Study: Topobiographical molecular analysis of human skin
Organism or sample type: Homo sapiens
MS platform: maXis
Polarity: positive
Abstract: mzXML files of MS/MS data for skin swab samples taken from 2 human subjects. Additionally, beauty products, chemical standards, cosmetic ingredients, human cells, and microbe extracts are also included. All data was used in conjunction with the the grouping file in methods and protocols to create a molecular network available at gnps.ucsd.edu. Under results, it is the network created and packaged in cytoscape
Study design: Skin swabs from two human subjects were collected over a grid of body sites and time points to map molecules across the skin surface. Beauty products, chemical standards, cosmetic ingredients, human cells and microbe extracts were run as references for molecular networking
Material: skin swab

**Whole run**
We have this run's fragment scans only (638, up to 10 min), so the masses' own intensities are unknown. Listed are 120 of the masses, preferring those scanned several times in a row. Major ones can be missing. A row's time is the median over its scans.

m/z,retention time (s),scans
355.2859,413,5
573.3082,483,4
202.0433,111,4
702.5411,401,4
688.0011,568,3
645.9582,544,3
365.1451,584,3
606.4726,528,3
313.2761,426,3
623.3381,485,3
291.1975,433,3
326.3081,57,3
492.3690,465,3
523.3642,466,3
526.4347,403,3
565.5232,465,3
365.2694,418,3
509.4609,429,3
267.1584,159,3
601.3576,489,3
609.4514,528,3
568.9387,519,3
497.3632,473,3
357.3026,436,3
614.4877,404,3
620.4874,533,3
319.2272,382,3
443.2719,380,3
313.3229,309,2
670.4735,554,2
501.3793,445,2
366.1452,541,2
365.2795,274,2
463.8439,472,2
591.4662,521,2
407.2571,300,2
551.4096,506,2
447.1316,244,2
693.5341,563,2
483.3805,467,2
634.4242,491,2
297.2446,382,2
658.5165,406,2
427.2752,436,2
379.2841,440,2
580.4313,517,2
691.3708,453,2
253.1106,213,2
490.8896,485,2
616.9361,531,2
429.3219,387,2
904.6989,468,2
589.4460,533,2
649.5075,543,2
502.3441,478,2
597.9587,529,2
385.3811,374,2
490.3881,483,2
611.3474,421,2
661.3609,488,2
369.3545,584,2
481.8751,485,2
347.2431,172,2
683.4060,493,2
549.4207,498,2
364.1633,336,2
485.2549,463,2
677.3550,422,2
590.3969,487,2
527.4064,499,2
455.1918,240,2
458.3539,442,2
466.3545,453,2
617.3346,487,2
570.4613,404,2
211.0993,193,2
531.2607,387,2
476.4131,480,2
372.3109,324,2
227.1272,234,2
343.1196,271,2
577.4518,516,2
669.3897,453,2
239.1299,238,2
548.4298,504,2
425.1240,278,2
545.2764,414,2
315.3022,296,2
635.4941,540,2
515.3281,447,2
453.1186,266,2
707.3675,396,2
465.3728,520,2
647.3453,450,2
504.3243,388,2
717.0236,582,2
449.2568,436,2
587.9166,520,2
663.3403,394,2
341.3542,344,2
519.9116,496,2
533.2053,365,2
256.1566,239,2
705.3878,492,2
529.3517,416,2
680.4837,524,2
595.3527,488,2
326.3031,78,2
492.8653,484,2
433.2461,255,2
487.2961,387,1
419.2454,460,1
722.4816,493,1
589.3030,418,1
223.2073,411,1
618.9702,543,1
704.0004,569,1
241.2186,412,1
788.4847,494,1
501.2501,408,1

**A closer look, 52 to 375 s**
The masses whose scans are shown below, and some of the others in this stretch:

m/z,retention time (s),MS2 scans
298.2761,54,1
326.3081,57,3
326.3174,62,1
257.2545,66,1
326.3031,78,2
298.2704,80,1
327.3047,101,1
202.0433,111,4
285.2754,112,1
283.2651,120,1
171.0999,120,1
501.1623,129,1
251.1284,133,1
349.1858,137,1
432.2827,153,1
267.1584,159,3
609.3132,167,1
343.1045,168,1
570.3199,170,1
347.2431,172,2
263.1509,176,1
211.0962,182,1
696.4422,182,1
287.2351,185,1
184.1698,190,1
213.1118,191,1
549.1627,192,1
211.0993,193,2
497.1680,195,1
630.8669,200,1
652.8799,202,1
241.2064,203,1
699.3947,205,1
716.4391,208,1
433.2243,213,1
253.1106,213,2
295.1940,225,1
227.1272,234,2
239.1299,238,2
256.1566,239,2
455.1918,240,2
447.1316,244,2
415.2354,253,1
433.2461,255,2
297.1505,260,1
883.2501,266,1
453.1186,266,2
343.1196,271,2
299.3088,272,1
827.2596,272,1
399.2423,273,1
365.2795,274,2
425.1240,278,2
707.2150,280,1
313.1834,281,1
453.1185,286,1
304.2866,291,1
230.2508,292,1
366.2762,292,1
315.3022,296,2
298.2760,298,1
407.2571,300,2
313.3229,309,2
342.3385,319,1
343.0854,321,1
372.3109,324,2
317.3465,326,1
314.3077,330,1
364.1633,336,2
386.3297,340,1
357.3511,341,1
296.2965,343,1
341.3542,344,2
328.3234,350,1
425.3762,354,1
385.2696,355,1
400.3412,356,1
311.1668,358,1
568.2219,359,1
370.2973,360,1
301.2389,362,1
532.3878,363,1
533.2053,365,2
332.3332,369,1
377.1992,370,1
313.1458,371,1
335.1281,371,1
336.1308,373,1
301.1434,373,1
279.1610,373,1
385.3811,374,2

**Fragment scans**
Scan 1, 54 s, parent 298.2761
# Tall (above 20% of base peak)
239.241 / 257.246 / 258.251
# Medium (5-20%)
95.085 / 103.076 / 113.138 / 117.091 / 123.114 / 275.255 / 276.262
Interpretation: Tentative composition C18H36NO2+. Confidence 0.68.
Assigned peaks: m/z 257.246 C16H33O2+ (C2H3N lost); m/z 123.114 C9H15+; m/z 117.091 C6H13O2+; m/z 103.076 C5H11O2+; m/z 95.085 C7H11+

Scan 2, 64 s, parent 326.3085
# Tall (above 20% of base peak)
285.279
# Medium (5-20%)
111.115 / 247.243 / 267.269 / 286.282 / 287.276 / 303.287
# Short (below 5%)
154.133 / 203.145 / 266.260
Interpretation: Tentative composition C20H40NO2+. Confidence 0.69.
Assigned peaks: m/z 285.279 C18H37O2+ (C2H3N lost); m/z 267.269 C18H35O+ (C2H5NO lost); m/z 247.243 C18H31+; m/z 111.115 C8H15+

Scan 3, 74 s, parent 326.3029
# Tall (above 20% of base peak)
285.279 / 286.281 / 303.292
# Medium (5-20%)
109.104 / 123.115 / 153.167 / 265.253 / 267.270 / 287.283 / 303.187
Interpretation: Tentative composition C20H40NO2+. A better scan would help confirm this. Confidence 0.80.
Structure candidates for C20H36O2 [M+NH4]+, most likely first: Sclareol, C=CC(C)(O)CCC1C(C)(O)CCC2C(C)(C)CCCC21C (19%); not listed (81%)
Assigned peaks: m/z 285.279 C18H37O2+ (C2H3N lost); m/z 265.253 C18H33O+ (C2H7NO lost); m/z 123.115 C9H15+

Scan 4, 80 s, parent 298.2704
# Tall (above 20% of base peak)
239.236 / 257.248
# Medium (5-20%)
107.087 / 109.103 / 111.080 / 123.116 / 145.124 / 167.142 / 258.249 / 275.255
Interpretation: Tentative composition C18H36NO2+. A better scan would help confirm this. Confidence 0.78.
Assigned peaks: m/z 257.248 C16H33O2+ (C2H3N lost); m/z 239.236 C16H31O+ (C2H5NO lost); m/z 167.142 C11H19O+; m/z 123.116 C9H15+; m/z 111.080 C7H11O+; m/z 107.087 C8H11+

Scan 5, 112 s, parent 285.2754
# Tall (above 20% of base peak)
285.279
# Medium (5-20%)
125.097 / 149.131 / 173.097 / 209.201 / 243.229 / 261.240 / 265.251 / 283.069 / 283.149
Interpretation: Ion formula C18H37O2+; adduct and structure open. A better scan would help confirm this.

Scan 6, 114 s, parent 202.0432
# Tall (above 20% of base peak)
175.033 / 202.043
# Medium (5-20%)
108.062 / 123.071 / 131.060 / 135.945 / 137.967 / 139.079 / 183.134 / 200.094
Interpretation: [M+H]+ of C10H7N3S; best candidate, uncertain: Thiabendazole, c1ccc2[nH]c(-c3cscn3)nc2c1.

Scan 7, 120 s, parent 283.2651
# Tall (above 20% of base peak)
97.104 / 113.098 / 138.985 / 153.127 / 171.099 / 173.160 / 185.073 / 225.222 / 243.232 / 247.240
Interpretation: Tentative composition C18H35O2+.

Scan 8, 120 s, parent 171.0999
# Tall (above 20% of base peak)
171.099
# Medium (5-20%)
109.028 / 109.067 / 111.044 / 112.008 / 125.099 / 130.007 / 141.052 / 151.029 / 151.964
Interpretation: Tentative composition C9H15O3+. A better scan would help confirm this.

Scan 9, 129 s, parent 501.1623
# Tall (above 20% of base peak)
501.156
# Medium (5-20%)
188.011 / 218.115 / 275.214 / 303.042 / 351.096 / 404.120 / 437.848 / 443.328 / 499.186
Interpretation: Tentative composition C20H30NaO13+. This ion alone may not settle the call.

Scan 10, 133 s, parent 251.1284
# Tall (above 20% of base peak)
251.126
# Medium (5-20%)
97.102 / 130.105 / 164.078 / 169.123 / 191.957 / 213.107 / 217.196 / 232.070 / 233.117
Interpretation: Tentative composition C14H19O4+. Possibly formed in the source.

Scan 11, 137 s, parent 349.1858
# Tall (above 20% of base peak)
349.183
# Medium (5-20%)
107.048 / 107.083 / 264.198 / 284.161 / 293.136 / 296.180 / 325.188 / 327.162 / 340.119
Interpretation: Tentative composition C14H30NaO8+. This ion alone may not settle the call.

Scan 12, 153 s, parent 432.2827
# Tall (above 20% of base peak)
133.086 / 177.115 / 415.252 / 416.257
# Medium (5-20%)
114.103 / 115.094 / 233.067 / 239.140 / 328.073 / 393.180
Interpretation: Ion formula C18H42NO10+; adduct and structure open. Confidence 0.91. Class: Organooxygen compounds. A better scan would help confirm this.
Assigned peaks: m/z 415.252 C18H39O10+ (NH3 lost); m/z 133.086 C6H13O3+

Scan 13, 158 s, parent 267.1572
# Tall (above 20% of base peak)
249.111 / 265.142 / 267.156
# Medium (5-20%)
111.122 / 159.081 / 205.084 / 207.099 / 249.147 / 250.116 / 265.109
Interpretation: Tentative composition C15H23O4+. A better scan would help confirm this.

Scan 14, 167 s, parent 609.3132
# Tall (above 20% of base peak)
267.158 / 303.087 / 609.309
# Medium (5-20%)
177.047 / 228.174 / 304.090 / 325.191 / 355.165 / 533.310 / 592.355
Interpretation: Tentative composition C26H50NaO14+. This ion alone may not settle the call. Confidence 0.55.
Assigned peaks: m/z 609.309 C26H50NaO14+ precursor; m/z 533.310 C23H49O13+ (C3HNaO lost); m/z 267.158 C15H23O4+

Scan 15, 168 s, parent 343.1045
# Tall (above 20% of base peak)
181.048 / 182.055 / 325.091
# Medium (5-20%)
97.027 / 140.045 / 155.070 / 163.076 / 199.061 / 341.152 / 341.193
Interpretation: Tentative composition C15H19O9+. Possibly formed in the source. Confidence 0.53.
Assigned peaks: m/z 325.091 C15H17O8+ (H2O lost); m/z 199.061 C9H11O5+; m/z 181.048 C9H9O4+; m/z 163.076 C10H11O2+; m/z 155.070 C8H11O3+; m/z 97.027 C5H5O2+

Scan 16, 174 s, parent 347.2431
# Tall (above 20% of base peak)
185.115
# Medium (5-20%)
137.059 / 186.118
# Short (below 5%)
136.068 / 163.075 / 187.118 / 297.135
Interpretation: Tentative composition C16H36NaO6+. A better scan would help confirm this. Confidence 0.81.

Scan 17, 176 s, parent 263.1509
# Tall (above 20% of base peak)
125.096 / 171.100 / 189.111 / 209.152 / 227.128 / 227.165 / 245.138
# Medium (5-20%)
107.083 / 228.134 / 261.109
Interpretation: Tentatively the lipid MG 9:1;O2 (C12H22O6, [M+H]+). Confidence 0.56.
Assigned peaks: m/z 245.138 C12H21O5+ (H2O lost); m/z 227.128 C12H19O4+ (2 H2O lost); m/z 189.111 C9H17O4+ (C3H6O2 lost); m/z 171.100 C9H15O3+ (C3H8O3 lost); m/z 125.096 C8H13O+

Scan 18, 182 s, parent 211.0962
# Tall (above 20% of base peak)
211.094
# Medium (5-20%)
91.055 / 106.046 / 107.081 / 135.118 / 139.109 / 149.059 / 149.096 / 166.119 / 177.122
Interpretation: Tentative composition C11H15O4+.

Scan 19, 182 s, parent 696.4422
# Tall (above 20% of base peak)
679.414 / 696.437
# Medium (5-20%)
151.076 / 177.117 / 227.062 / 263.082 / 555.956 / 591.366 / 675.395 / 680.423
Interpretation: Tentative composition C30H66NO16+. A better scan would help confirm this.

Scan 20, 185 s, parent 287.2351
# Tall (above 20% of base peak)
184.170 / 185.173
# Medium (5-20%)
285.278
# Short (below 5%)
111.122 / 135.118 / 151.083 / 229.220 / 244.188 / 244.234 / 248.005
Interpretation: Tentative composition C15H31N2O3+. A better scan would help confirm this. Confidence 0.80.
Structure candidates for C15H30N2O3 [M+H]+, most likely first: carboxymethyl-dimethyl-[3-(octanoylamino)propyl]azanium, CCCCCCCC(=O)NCCC[N+](C)(C)CC(=O)[O-] (33%); not listed (67%)
Assigned peaks: m/z 184.170 C11H22NO+

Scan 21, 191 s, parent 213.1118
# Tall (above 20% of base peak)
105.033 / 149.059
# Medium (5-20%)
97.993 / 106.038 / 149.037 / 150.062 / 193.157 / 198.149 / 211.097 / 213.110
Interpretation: Tentative composition C11H17O4+. Confidence 0.80.
Structure candidates for C11H16O4 [M+H]+, most likely first: 4-(2-hydroxy-1-methoxypropyl)-2-methoxyphenol, COc1cc(C(OC)C(C)O)ccc1O (16%); 1-(2,2-dimethoxyethoxy)-4-methoxybenzene, COc1ccc(OCC(OC)OC)cc1 (10%); not listed (74%)
Assigned peaks: m/z 213.110 C11H17O4+ precursor; m/z 149.059 C9H9O2+; m/z 105.033 C7H5O+

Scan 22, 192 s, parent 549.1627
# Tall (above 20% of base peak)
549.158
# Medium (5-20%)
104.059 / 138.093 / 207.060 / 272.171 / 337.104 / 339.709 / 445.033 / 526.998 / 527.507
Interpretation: Tentative composition C24H30NaO13+. This ion alone may not settle the call.

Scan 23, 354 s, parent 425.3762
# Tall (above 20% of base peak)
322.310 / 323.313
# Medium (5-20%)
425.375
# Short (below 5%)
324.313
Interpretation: [M+H]+ of C25H48N2O3; a weak lead is CCCCCCCCC=CCCCCCCCC(=O)NCCC[N+](C)(C)CC(=O)[O-] or something close to it. Confidence 0.67.
Assigned peaks: m/z 425.375 C25H49N2O3+ precursor; m/z 322.310 C21H40NO+

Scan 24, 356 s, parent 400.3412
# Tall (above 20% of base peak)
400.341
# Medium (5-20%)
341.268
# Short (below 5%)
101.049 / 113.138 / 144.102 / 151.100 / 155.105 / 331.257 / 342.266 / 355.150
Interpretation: Tentative composition C23H46NO4+.

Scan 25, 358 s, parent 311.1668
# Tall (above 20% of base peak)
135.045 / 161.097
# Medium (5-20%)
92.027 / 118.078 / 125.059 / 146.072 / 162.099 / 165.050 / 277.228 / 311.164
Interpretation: [M+H]+ of C20H22O3; best candidate, uncertain: Avobenzone, COc1ccc(C(=O)CC(=O)c2ccc(C(C)(C)C)cc2)cc1. Confidence 0.58. Class: Linear 1,3-diarylpropanoids.
Structure candidates for C20H22O3 [M+H]+, most likely first: Avobenzone, COc1ccc(C(=O)CC(=O)c2ccc(C(C)(C)C)cc2)cc1 (58%); not listed (42%)
Assigned peaks: m/z 311.164 C20H23O3+ precursor; m/z 161.097 C11H13O+; m/z 135.045 C8H7O2+; m/z 125.059 C7H9O2+

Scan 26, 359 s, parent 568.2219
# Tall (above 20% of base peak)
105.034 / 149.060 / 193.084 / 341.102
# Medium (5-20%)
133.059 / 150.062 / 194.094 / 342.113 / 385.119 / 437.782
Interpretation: Ion C30H34NO10+, likely [M+NH4]+ of C30H30O10; structure open. A better scan would help confirm this. Confidence 0.73.
Structure candidates for C30H30O10 [M+NH4]+, most likely first: O=C(OCCOCCOC(=O)c1ccccc1C(=O)OCCOCCOC(=O)c1ccccc1)c1ccccc1 (in silico) (11%); O=C(OCCOCCOC(=O)c1ccc(C(=O)OCCOCCOC(=O)c2ccccc2)cc1)c1ccccc1 (in silico) (3%); not listed (86%)
Assigned peaks: m/z 341.102 C19H17O6+; m/z 194.094 C14H12N+; m/z 193.084 C11H13O3+; m/z 149.060 C9H9O2+; m/z 105.034 C7H5O+

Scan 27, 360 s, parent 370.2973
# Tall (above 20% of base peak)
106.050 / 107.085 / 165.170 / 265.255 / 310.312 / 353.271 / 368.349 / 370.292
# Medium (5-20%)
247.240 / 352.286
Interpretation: Tentative composition C21H40NO4+.

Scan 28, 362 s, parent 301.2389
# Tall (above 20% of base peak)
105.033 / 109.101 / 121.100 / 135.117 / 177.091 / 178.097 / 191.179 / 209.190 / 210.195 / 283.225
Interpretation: Ion C17H33O4+, likely [M+H]+ of C17H32O4; structure open. Confidence 0.79. Class: Glycerolipids.
Assigned peaks: m/z 283.225 C17H31O3+ (H2O lost); m/z 209.190 C14H25O+ (C3H8O3 lost); m/z 191.179 C14H23+; m/z 135.117 C10H15+; m/z 121.100 C9H13+; m/z 109.101 C8H13+; m/z 105.033 C7H5O+

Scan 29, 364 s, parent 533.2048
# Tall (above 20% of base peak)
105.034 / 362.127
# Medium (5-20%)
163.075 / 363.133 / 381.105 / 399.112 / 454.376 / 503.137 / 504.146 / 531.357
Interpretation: [M+H]+ of C26H25FN8O4, probably C#CCN(Cc1cc2c(=O)[nH]c(C)nc2cc1C)c1ccc(C(=O)NC(CCc2nn[nH]n2)C(=O)O)c(F)c1. Confidence 0.77.
Structure candidates for C26H25FN8O4 [M+H]+, most likely first: C#CCN(Cc1cc2c(=O)[nH]c(C)nc2cc1C)c1ccc(C(=O)NC(CCc2nn[nH]n2)C(=O)O)c(F)c1 (77%); not listed (23%)

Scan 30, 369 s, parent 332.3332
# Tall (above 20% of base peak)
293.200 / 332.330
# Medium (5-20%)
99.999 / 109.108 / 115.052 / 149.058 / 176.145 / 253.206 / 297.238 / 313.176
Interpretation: Tentative composition C23H42N+. A better scan would help confirm this.

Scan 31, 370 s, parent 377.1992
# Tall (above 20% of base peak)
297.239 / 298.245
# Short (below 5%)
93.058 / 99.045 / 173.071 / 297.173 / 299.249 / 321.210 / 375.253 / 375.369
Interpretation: Ion C16H34NaO6S+, likely [M+Na]+ of C16H34O6S; structure open. Confidence 0.78.
Structure candidates for C16H34O6S [M+Na]+, most likely first: 2-(2-dodecoxyethoxy)ethyl hydrogen sulfate, CCCCCCCCCCCCOCCOCCOS(=O)(=O)O (46%); not listed (54%)
Assigned peaks: m/z 297.239 C16H34NaO3+ (SO3 lost)

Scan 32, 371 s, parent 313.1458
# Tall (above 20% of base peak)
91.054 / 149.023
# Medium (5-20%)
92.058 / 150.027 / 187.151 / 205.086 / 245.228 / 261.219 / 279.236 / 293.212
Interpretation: [M+H]+ of C19H20O4; a weak lead is Benzyl butyl phthalate, CCCCOC(=O)c1ccccc1C(=O)OCc1ccccc1 or something close to it. Confidence 0.56.
Structure candidates for C19H20O4 [M+H]+, most likely first: Benzyl butyl phthalate, CCCCOC(=O)c1ccccc1C(=O)OCc1ccccc1 (35%); not listed (65%)
Assigned peaks: m/z 205.086 C12H13O3+; m/z 149.023 C8H5O3+; m/z 91.054 C7H7+

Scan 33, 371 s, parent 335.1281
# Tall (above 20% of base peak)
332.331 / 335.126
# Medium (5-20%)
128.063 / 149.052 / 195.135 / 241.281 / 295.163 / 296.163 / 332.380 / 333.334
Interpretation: Elutes with scan 32, and together they fit one molecule, C19H20O4, as [M+H]+ there and [M+Na]+ here. So this ion is probably C19H20NaO4+.

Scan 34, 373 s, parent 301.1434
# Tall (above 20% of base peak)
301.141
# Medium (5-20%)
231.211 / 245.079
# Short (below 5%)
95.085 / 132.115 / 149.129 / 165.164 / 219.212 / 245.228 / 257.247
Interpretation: Tentative composition C16H22NaO4+. A better scan would help confirm this.

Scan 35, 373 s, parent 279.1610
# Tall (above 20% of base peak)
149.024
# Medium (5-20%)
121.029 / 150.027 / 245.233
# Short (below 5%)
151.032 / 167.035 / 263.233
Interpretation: Ion C16H23O4+, likely [M+H]+ of C16H22O4; structure open. Confidence 0.90. Class: Benzene and substituted derivatives.
Structure candidates for C16H22O4 [M+H]+, most likely first: Octyl hydrogen phthalate, CCCCCCCCOC(=O)c1ccccc1C(=O)O (10%); Diisobutyl phthalate, CC(C)COC(=O)c1ccccc1C(=O)OCC(C)C (9%); Dibutyl phthalate, CCCCOC(=O)c1ccccc1C(=O)OCCCC (4%); not listed (77%)
Assigned peaks: m/z 167.035 C8H7O4+; m/z 149.024 C8H5O3+; m/z 121.029 C7H5O2+

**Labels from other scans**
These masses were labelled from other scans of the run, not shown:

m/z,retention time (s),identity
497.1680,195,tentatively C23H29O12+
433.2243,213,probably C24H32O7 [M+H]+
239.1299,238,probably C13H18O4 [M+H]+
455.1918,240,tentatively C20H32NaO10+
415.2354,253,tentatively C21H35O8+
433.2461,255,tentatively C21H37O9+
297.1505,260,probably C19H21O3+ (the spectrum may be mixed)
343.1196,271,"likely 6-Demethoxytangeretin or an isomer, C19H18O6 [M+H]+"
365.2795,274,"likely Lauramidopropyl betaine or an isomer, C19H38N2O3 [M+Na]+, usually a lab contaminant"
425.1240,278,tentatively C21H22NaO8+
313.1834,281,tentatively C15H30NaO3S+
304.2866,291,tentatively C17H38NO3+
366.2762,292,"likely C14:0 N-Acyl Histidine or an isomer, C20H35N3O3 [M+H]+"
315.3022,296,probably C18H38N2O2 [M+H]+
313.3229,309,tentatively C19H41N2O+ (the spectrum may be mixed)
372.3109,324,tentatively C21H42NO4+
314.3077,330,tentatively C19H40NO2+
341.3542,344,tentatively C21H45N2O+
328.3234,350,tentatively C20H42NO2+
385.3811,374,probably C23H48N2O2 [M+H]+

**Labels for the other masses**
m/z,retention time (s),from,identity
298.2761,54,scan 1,tentatively C18H36NO2+
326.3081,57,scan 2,tentatively C20H40NO2+
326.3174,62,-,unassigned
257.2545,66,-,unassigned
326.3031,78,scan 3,tentatively C20H40NO2+
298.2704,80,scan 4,tentatively C18H36NO2+
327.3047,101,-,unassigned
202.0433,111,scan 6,"tentatively Thiabendazole, C10H7N3S [M+H]+"
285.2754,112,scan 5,probably C18H37O2+
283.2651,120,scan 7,tentatively C18H35O2+
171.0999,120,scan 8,tentatively C9H15O3+
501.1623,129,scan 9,tentatively C20H30NaO13+
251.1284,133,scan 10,tentatively C14H19O4+
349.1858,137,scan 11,tentatively C14H30NaO8+
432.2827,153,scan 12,probably C18H42NO10+
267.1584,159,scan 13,tentatively C15H23O4+
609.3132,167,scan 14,tentatively C26H50NaO14+
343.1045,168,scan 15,tentatively C15H19O9+
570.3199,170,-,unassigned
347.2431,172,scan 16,tentatively C16H36NaO6+
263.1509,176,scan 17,"tentatively MG 9:1;O2, C12H22O6 [M+H]+"
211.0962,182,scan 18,tentatively C11H15O4+
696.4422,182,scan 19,tentatively C30H66NO16+
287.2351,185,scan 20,tentatively C15H31N2O3+
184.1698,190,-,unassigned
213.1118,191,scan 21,tentatively C11H17O4+
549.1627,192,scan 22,tentatively C24H30NaO13+
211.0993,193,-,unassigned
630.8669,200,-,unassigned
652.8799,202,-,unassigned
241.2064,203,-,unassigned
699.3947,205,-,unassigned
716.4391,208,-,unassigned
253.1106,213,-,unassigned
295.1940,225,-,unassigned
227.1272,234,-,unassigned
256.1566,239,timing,probably [M+NH4]+ of the molecule that gives 239.1299 (C13H18O4)
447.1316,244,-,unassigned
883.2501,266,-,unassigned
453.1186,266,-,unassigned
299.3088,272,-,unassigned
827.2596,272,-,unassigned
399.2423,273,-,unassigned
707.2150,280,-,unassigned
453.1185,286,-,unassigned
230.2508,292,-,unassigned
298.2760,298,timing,probably [M+H-NH3]+ of the molecule that gives 315.3022 (C18H38N2O2)
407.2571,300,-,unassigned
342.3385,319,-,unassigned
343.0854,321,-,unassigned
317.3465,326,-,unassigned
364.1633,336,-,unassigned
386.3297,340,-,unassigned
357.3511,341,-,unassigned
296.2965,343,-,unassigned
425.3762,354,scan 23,"tentatively CCCCCCCCC=CCCCCCCCC(=O)NCCC[N+](C)(C)CC(=O)[O-] or an isomer, C25H48N2O3 [M+H]+, usually a lab contaminant"
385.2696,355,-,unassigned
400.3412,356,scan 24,tentatively C23H46NO4+
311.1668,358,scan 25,"tentatively Avobenzone, C20H22O3 [M+H]+"
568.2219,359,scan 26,probably C30H30O10 [M+NH4]+
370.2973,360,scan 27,tentatively C21H40NO4+
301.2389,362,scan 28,probably C17H32O4 [M+H]+
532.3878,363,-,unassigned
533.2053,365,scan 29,"likely C#CCN(Cc1cc2c(=O)[nH]c(C)nc2cc1C)c1ccc(C(=O)NC(CCc2nn[nH]n2)C(=O)O)c(F)c1, C26H25FN8O4 [M+H]+"
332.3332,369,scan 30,tentatively C23H42N+
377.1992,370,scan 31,probably C16H34O6S [M+Na]+
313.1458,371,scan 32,"tentatively Benzyl butyl phthalate or an isomer, C19H20O4 [M+H]+, usually a lab contaminant"
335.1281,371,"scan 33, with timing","probably [M+Na]+ of the molecule that gives 313.1458 (tentatively Benzyl butyl phthalate or an isomer), usually a lab contaminant"
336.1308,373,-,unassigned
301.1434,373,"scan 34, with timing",probably [M+Na]+ of the molecule that gives 279.1610 (C16H22O4)
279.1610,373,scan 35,probably C16H22O4 [M+H]+

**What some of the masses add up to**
- At 238 s, 2 masses probably come from one molecule, C13H18O4: 239.1299 [M+H]+ and 256.1566 [M+NH4]+.
- At 296 s, 2 masses probably come from one molecule, C18H38N2O2: 315.3022 [M+H]+ and 298.2760 [M+H-NH3]+.
- At 371 s, 2 masses probably come from one molecule, tentatively Benzyl butyl phthalate or an isomer (C19H20O4), usually a lab contaminant: 313.1458 [M+H]+ and 335.1281 [M+Na]+.
- At 373 s, 2 masses probably come from one molecule, C16H22O4: 279.1610 [M+H]+ and 301.1434 [M+Na]+.